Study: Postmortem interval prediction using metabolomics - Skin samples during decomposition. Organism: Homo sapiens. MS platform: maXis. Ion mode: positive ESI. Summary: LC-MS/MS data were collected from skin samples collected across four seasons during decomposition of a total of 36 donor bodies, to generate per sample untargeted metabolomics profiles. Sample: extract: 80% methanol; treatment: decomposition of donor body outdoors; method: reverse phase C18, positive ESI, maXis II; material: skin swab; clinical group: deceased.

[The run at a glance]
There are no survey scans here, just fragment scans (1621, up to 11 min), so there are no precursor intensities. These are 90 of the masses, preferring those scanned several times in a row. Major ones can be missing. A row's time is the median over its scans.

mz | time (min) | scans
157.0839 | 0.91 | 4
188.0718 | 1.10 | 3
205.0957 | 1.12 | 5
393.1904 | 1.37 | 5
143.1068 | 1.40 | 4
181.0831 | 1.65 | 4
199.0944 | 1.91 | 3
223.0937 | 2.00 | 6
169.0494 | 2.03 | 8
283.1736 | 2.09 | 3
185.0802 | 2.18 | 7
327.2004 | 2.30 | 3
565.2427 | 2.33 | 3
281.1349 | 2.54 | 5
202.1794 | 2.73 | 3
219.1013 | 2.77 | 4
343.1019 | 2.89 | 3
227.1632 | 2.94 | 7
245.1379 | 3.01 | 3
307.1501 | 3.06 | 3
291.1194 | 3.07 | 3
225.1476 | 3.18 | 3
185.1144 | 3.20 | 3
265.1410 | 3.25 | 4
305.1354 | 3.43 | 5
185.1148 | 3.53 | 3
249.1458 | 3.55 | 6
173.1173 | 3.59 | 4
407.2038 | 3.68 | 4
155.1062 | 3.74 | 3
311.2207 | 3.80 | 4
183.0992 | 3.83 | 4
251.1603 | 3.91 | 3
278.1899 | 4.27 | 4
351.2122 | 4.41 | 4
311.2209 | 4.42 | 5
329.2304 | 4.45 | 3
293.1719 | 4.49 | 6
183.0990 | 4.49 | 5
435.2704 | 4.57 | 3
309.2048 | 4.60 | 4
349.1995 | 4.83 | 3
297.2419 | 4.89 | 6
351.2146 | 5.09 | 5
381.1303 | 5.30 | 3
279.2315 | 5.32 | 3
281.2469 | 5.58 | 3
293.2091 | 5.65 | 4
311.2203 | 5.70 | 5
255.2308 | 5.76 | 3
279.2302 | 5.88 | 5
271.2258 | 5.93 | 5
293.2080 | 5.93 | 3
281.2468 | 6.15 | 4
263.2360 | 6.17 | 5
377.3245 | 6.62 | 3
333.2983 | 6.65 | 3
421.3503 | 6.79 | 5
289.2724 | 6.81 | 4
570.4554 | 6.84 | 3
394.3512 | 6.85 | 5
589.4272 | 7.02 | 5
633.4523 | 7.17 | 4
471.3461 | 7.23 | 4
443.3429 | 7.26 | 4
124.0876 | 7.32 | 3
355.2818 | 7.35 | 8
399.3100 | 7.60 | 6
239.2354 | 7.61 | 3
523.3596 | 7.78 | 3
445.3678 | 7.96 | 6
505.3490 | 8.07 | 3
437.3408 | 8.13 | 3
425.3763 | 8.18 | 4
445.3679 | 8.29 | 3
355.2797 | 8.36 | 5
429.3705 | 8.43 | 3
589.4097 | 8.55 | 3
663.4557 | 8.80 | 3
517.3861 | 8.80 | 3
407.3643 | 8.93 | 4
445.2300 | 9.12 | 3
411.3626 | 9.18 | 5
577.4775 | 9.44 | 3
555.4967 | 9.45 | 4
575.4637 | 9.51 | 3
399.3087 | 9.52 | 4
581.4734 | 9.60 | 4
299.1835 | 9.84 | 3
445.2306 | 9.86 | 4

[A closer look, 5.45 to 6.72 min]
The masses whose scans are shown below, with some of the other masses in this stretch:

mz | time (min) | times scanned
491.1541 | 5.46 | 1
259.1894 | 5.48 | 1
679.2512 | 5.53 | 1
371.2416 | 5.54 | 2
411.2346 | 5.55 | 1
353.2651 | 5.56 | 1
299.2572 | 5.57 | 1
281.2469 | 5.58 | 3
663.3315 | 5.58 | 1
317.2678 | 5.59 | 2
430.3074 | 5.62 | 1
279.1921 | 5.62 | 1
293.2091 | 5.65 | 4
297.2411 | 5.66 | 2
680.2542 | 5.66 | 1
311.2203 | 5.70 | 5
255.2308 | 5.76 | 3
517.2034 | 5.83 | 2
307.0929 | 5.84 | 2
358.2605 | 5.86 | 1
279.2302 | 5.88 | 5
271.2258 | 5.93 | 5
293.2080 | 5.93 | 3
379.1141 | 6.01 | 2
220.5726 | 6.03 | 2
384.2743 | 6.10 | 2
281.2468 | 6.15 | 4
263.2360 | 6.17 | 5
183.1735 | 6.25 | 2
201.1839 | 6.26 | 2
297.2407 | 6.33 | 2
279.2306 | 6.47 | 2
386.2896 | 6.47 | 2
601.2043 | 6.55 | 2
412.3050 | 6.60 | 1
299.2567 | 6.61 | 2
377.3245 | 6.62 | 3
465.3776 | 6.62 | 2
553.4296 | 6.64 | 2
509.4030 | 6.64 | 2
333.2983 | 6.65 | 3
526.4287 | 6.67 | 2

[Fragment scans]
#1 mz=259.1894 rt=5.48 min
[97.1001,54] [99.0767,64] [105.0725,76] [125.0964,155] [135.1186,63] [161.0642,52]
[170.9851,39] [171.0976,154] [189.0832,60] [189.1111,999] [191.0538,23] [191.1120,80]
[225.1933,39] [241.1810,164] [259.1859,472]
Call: Tentative composition C14H27O4+. This scan alone may not settle the call. (p = 0.71).
Peaks:
241.1810: C14H25O3+ loss of H2O
189.1111: C9H17O4+ loss of C5H10
135.1186: C10H15+
125.0964: C8H13O+
97.1001: C7H13+
Chance of each structure for C14H26O4 [M+H]+:
9-oxo-9-pentoxynonanoic acid, CCCCCOC(=O)CCCCCCCC(=O)O 17%
9-oxo-9-pentan-2-yloxynonanoic acid, CCCC(C)OC(=O)CCCCCCCC(=O)O 3%
other 80%

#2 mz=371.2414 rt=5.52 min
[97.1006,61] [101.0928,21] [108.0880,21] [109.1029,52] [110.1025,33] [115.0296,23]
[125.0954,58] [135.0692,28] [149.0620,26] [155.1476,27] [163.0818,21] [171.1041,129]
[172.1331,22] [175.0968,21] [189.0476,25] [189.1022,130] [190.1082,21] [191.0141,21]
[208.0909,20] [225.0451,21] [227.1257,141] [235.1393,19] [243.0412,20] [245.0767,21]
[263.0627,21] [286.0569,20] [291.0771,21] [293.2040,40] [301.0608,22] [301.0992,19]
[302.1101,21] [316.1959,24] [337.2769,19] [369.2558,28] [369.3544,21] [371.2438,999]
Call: Tentative composition C20H35O6+. This ion alone may not settle the call.

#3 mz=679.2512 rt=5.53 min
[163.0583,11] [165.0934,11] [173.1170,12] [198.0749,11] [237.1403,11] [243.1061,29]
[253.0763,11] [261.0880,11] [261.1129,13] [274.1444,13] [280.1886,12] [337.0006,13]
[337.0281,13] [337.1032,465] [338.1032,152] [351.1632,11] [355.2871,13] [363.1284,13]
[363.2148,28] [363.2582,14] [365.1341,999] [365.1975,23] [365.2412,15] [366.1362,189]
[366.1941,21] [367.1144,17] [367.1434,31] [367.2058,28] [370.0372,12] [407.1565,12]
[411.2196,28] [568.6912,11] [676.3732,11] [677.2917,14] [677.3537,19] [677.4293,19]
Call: Tentative composition C38H40NaO10+. This ion alone may not settle the call. (p = 0.56)

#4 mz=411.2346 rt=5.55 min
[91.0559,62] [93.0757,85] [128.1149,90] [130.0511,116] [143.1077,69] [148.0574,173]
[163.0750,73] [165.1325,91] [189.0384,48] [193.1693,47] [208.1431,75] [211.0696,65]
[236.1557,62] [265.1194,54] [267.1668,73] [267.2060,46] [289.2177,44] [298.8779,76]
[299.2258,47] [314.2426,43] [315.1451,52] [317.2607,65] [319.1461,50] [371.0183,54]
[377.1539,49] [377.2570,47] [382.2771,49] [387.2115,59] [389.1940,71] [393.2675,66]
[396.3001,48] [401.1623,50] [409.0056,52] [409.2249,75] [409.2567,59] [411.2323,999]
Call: Ion formula C20H36NaO7+; adduct and structure open. This ion alone may not settle the call.

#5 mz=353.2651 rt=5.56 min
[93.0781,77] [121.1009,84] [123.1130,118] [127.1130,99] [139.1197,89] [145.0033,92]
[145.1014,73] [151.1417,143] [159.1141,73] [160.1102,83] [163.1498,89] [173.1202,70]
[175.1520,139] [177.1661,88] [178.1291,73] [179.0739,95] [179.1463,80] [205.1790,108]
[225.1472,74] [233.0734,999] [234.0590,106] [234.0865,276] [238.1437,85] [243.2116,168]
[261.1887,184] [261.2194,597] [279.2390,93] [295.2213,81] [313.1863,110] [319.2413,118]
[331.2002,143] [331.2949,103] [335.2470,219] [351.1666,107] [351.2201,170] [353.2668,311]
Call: Ion formula C21H37O4+; adduct and structure open. This scan alone may not settle the call.

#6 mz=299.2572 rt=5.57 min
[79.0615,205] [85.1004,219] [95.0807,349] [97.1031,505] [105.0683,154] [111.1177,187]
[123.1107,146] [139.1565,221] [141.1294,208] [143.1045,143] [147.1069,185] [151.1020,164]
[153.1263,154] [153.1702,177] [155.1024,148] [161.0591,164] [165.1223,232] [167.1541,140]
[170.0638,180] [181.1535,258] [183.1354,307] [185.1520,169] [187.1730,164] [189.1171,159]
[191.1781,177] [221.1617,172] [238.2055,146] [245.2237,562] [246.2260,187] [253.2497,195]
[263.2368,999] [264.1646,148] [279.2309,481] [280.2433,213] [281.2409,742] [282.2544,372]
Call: Precursor loses 2 H2O to 263.2368. Small ions: 111.1177 C8H15+, 85.1004 C6H13+.

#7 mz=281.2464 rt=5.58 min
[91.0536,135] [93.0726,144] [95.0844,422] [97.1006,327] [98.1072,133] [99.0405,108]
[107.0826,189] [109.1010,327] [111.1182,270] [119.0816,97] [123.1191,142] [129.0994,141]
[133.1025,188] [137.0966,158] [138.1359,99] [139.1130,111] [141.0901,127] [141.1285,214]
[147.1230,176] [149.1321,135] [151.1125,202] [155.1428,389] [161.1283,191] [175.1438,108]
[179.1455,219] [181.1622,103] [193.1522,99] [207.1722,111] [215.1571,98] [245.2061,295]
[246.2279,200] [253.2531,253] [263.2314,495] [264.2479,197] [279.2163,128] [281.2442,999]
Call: Tentative composition C18H33O2+.

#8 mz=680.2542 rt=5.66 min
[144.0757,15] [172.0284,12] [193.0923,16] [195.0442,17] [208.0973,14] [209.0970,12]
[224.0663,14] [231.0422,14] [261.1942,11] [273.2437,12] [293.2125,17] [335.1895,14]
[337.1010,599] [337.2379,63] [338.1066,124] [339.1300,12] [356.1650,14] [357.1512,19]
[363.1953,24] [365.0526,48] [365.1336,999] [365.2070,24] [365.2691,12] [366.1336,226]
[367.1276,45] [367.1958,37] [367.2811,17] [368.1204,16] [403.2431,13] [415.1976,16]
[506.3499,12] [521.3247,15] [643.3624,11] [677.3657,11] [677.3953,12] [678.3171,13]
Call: Ranked ion formulas (unconfirmed): C32H42NO15+ 0.30.

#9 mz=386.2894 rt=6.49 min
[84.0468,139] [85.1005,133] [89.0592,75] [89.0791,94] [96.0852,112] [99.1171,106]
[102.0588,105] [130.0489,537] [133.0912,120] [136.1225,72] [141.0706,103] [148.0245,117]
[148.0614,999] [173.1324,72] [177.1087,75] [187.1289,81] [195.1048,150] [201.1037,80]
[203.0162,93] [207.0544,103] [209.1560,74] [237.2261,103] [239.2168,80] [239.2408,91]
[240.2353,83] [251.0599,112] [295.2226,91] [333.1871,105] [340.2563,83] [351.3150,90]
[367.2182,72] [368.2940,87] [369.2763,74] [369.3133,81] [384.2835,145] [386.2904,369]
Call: Tentatively N-Palmitoyl glutamic acid, CCCCCCCCCCCCCCCC(=O)NC(CCC(=O)O)C(=O)O or a related isomer (C21H39NO5, [M+H]+). (p = 0.57). Class: Carboxylic acids and derivatives.
Peaks:
386.2904: C21H40NO5+ precursor
209.1560: C13H21O2+
173.1324: C13H17+
148.0614: C5H10NO4+
148.0245: C4H6NO5+
141.0706: C11H9+
130.0489: C5H8NO3+
99.1171: C7H15+
85.1005: C6H13+
Chance of each structure for C21H39NO5 [M+H]+:
N-Palmitoyl glutamic acid, CCCCCCCCCCCCCCCC(=O)NC(CCC(=O)O)C(=O)O 41%
other 59%

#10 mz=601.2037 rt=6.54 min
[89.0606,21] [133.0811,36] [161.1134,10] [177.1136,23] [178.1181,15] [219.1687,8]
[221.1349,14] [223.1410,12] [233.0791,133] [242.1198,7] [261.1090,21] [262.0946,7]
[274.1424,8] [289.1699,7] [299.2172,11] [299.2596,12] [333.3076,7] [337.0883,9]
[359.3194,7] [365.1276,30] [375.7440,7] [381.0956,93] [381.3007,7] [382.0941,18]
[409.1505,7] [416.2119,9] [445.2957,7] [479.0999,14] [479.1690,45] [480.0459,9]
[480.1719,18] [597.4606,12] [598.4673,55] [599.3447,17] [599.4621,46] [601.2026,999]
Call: C32H34NaO10+; most likely C32H34O10 as [M+Na]+. No structure assigned. This ion alone may not settle the call. (p = 0.78).
Peaks:
601.2026: C32H34NaO10+ precursor
261.1090: C13H18NaO4+
221.1349: C17H17+
177.1136: C8H17O4+
89.0606: C4H9O2+

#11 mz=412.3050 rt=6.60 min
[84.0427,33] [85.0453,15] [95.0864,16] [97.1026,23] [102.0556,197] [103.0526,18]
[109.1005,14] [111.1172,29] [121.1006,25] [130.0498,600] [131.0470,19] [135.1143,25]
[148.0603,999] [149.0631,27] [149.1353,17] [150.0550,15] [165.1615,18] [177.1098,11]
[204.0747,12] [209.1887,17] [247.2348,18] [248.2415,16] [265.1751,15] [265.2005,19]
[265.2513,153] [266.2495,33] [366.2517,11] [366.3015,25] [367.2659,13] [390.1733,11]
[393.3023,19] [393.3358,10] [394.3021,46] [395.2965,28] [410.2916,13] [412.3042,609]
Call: A weak lead: FA 18:1 amide of glutamic acid, C23H41NO5, [M+H]+. (p = 0.52).
Peaks:
412.3042: C23H42NO5+ precursor
265.2513: C18H33O+
148.0603: C5H10NO4+
130.0498: C5H8NO3+
102.0556: C4H8NO2+

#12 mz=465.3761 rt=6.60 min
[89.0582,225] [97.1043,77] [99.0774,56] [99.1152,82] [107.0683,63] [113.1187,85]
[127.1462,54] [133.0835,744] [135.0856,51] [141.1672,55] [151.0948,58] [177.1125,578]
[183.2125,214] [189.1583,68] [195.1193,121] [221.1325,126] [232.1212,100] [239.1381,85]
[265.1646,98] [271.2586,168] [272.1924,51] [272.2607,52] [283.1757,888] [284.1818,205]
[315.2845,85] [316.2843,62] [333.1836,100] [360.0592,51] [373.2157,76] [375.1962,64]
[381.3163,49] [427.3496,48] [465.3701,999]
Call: Small ions: 99.1152 C7H15+, 89.0582 C4H9O2+. Often a marker: 89.0582 (polyethylene glycol unit); isomers are possible.

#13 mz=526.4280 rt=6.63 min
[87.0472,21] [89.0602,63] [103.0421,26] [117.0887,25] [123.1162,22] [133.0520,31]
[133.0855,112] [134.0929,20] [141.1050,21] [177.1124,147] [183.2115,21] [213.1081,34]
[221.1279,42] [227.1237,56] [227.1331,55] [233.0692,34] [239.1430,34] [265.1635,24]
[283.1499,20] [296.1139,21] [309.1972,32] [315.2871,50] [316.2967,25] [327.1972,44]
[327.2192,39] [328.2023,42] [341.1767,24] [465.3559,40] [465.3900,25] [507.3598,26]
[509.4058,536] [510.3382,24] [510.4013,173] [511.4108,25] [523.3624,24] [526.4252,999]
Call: Precursor loses NH3 to 509.4058. Small ions: 89.0602 C4H9O2+.

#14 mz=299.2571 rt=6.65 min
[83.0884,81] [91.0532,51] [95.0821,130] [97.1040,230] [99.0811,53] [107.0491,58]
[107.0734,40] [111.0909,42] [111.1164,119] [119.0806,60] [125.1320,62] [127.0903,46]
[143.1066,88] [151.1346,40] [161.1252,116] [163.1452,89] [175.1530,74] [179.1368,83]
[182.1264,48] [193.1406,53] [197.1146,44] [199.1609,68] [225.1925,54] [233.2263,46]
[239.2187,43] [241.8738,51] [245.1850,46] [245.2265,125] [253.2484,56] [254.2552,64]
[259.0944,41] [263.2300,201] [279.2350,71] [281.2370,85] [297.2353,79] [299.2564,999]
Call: Tentative composition C18H35O3+.

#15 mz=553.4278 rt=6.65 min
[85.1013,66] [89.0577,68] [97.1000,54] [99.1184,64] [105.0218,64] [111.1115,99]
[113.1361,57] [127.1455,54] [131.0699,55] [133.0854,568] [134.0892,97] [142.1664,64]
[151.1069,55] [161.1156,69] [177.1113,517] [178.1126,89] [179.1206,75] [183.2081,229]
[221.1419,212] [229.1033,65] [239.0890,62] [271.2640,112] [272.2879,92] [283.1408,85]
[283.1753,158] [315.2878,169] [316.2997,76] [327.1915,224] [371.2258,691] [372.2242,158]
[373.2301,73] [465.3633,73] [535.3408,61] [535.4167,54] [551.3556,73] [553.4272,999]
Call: Tentative composition C29H61O9+. This scan alone may not settle the call. (p = 0.75).
Peaks:
553.4272: C29H61O9+ precursor
535.4167: C29H59O8+ loss of H2O
371.2258: C16H35O9+
315.2878: C19H39O3+
283.1753: C12H27O7+
283.1408: C11H23O8+
271.2640: C17H35O2+
177.1113: C8H17O4+
161.1156: C8H17O3+
133.0854: C6H13O3+
131.0699: C6H11O3+
99.1184: C7H15+
97.1000: C7H13+
85.1013: C6H13+
Chance of each structure for C29H60O9 [M+H]+:
CCCCCCCCCCCCCOCCOCCOCCOCCOCCOCCOCCOCCO 6%
CC(C)CCCCCCCCCCOCCOCCOCCOCCOCCOCCOCCOCCO 4%
other 90%

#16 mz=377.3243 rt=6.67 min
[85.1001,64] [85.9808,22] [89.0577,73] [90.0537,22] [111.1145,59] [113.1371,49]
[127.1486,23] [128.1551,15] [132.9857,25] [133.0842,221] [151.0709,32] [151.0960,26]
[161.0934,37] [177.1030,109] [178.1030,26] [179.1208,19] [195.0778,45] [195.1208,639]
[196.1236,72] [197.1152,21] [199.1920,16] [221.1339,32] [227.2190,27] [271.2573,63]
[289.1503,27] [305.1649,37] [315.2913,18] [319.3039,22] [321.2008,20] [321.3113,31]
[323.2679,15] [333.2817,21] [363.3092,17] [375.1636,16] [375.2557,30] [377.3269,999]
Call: C21H45O5+; most likely C21H44O5 as [M+H]+. No structure assigned. (p = 0.81). Class: Organooxygen compounds.
Peaks:
377.3269: C21H45O5+ precursor
195.1208: C8H19O5+
151.0960: C6H15O4+
85.1001: C6H13+
Chance of each structure for C21H44O5 [M+H]+:
2-[2-[2-(2-tridecoxyethoxy)ethoxy]ethoxy]ethanol, CCCCCCCCCCCCCOCCOCCOCCOCCO 38%
1-[2-[2-[2-(2-pentoxyethoxy)ethoxy]ethoxy]ethoxy]octane, CCCCCCCCOCCOCCOCCOCCOCCCCC 7%
2-[2-[2-(2-tridecan-5-yloxyethoxy)ethoxy]ethoxy]ethanol, CCCCCCCCC(CCCC)OCCOCCOCCOCCO 6%
2-[2-[2-(2-tridecan-6-yloxyethoxy)ethoxy]ethoxy]ethanol, CCCCCCCC(CCCCC)OCCOCCOCCOCCO 4%
1-[2-[2-[2-(2-hexoxyethoxy)ethoxy]ethoxy]ethoxy]heptane, CCCCCCCOCCOCCOCCOCCOCCCCCC 4%
other 41%

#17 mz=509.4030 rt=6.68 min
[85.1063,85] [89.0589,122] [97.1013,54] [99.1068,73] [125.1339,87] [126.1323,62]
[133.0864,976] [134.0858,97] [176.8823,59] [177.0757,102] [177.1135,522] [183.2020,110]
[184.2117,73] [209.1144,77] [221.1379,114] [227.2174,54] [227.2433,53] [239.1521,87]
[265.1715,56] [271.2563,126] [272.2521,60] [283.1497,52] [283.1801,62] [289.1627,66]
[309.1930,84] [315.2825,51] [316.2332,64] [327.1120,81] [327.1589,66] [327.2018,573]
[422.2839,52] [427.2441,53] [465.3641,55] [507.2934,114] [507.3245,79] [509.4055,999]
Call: Tentative composition C27H57O8+. (p = 0.57).
Peaks:
509.4055: C27H57O8+ precursor
327.2018: C14H31O8+
309.1930: C14H29O7+
177.0757: C7H13O5+
125.1339: C9H17+
97.1013: C7H13+
Chance of each structure for C27H56O8 [M+H]+:
CCCCCCCCCCCCCOCCOCCOCCOCCOCCOCCOCCO 5%
CCCCCCCCCCCCC(COCCOCCOCCOCCOCCOCCO)OC 5%
CCCCCCCC(CCCCC)OCCOCCOCCOCCOCCOCCOCCO 4%
CCCCCCCCC(CCCC)OCCOCCOCCOCCOCCOCCOCCO 4%
CCCCCCCOCCOCCOCCOCCOCCOCCOCCOCCCCCC 3%
other 79%

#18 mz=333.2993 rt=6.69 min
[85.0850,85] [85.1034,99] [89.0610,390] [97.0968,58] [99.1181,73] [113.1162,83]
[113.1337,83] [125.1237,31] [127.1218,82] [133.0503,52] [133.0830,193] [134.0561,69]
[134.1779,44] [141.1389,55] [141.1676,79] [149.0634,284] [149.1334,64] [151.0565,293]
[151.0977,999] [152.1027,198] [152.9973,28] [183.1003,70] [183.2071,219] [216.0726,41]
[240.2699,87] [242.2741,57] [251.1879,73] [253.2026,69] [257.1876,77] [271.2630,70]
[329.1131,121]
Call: C19H41O4+; most likely C19H40O4 as [M+H]+. No structure assigned. This scan alone may not settle the call. (p = 0.80).
Peaks:
271.2630: C17H35O2+ loss of C2H6O2
151.0977: C6H15O4+
149.1334: C11H17+
113.1337: C8H17+
99.1181: C7H15+
Chance of each structure for C19H40O4 [M+H]+:
2-[2-(2-tridecoxyethoxy)ethoxy]ethanol, CCCCCCCCCCCCCOCCOCCOCCO 33%
2-[2-(2-tridecan-5-yloxyethoxy)ethoxy]ethanol, CCCCCCCCC(CCCC)OCCOCCOCCO 5%
2-[2-[2-(2-pentyloctoxy)ethoxy]ethoxy]ethanol, CCCCCCC(CCCCC)COCCOCCOCCO 4%
2-[2-(2-tridecan-6-yloxyethoxy)ethoxy]ethanol, CCCCCCCC(CCCCC)OCCOCCOCCO 3%
2-[2-(2-tridecan-2-yloxyethoxy)ethoxy]ethanol, CCCCCCCCCCCC(C)OCCOCCOCCO 3%
other 52%

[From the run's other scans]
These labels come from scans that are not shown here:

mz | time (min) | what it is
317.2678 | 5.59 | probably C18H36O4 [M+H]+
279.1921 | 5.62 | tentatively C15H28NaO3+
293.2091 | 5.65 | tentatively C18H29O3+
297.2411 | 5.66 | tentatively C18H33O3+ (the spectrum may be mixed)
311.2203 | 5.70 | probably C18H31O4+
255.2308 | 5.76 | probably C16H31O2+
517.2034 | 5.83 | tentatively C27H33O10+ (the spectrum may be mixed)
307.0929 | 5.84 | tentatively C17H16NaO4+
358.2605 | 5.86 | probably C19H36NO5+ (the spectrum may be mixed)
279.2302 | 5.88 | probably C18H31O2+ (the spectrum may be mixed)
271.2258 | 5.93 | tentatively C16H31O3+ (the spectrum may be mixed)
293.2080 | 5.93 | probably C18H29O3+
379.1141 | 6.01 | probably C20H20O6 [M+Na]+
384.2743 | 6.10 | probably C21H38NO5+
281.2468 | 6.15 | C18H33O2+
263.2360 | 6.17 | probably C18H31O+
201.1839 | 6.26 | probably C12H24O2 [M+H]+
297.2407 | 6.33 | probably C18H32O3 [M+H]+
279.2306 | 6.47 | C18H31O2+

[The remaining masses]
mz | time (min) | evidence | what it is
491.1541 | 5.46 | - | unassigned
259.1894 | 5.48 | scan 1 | tentatively C14H27O4+
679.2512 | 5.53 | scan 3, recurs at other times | tentatively C38H40NaO10+ (perhaps background, or a peak's tail)
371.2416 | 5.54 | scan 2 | tentatively C20H35O6+
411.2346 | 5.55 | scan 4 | probably C20H36NaO7+
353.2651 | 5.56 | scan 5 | probably C21H37O4+
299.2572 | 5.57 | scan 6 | unassigned
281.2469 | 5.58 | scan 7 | tentatively C18H33O2+
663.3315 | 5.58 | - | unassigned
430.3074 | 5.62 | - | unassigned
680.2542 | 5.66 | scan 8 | unassigned
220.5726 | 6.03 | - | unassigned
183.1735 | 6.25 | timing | probably [M+H-H2O]+ of the molecule that gives 201.1839 (C12H24O2)
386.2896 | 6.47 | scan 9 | tentatively N-Palmitoyl glutamic acid or an isomer, C21H39NO5 [M+H]+
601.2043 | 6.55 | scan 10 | probably C32H34O10 [M+Na]+
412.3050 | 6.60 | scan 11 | tentatively FA 18:1 amide of glutamic acid, C23H41NO5 [M+H]+
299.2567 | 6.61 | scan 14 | tentatively C18H35O3+
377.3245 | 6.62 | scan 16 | probably C21H44O5 [M+H]+, in a PEG-type series, so probably a contaminant
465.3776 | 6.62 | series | probably a PEG-type polymer or detergent, in a series 44.026 Da apart in neutral mass
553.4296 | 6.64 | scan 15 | tentatively C29H61O9+, in a PEG-type series, so probably a contaminant
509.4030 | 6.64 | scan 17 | tentatively C27H57O8+, in a PEG-type series, so probably a contaminant
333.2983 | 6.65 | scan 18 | probably C19H40O4 [M+H]+, in a PEG-type series, so probably a contaminant
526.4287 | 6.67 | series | probably a PEG-type polymer or detergent, in a series 44.026 Da apart in neutral mass

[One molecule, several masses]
- At 6.26 min, 2 masses probably come from one molecule, C12H24O2: 201.1839 [M+H]+ and 183.1735 [M+H-H2O]+.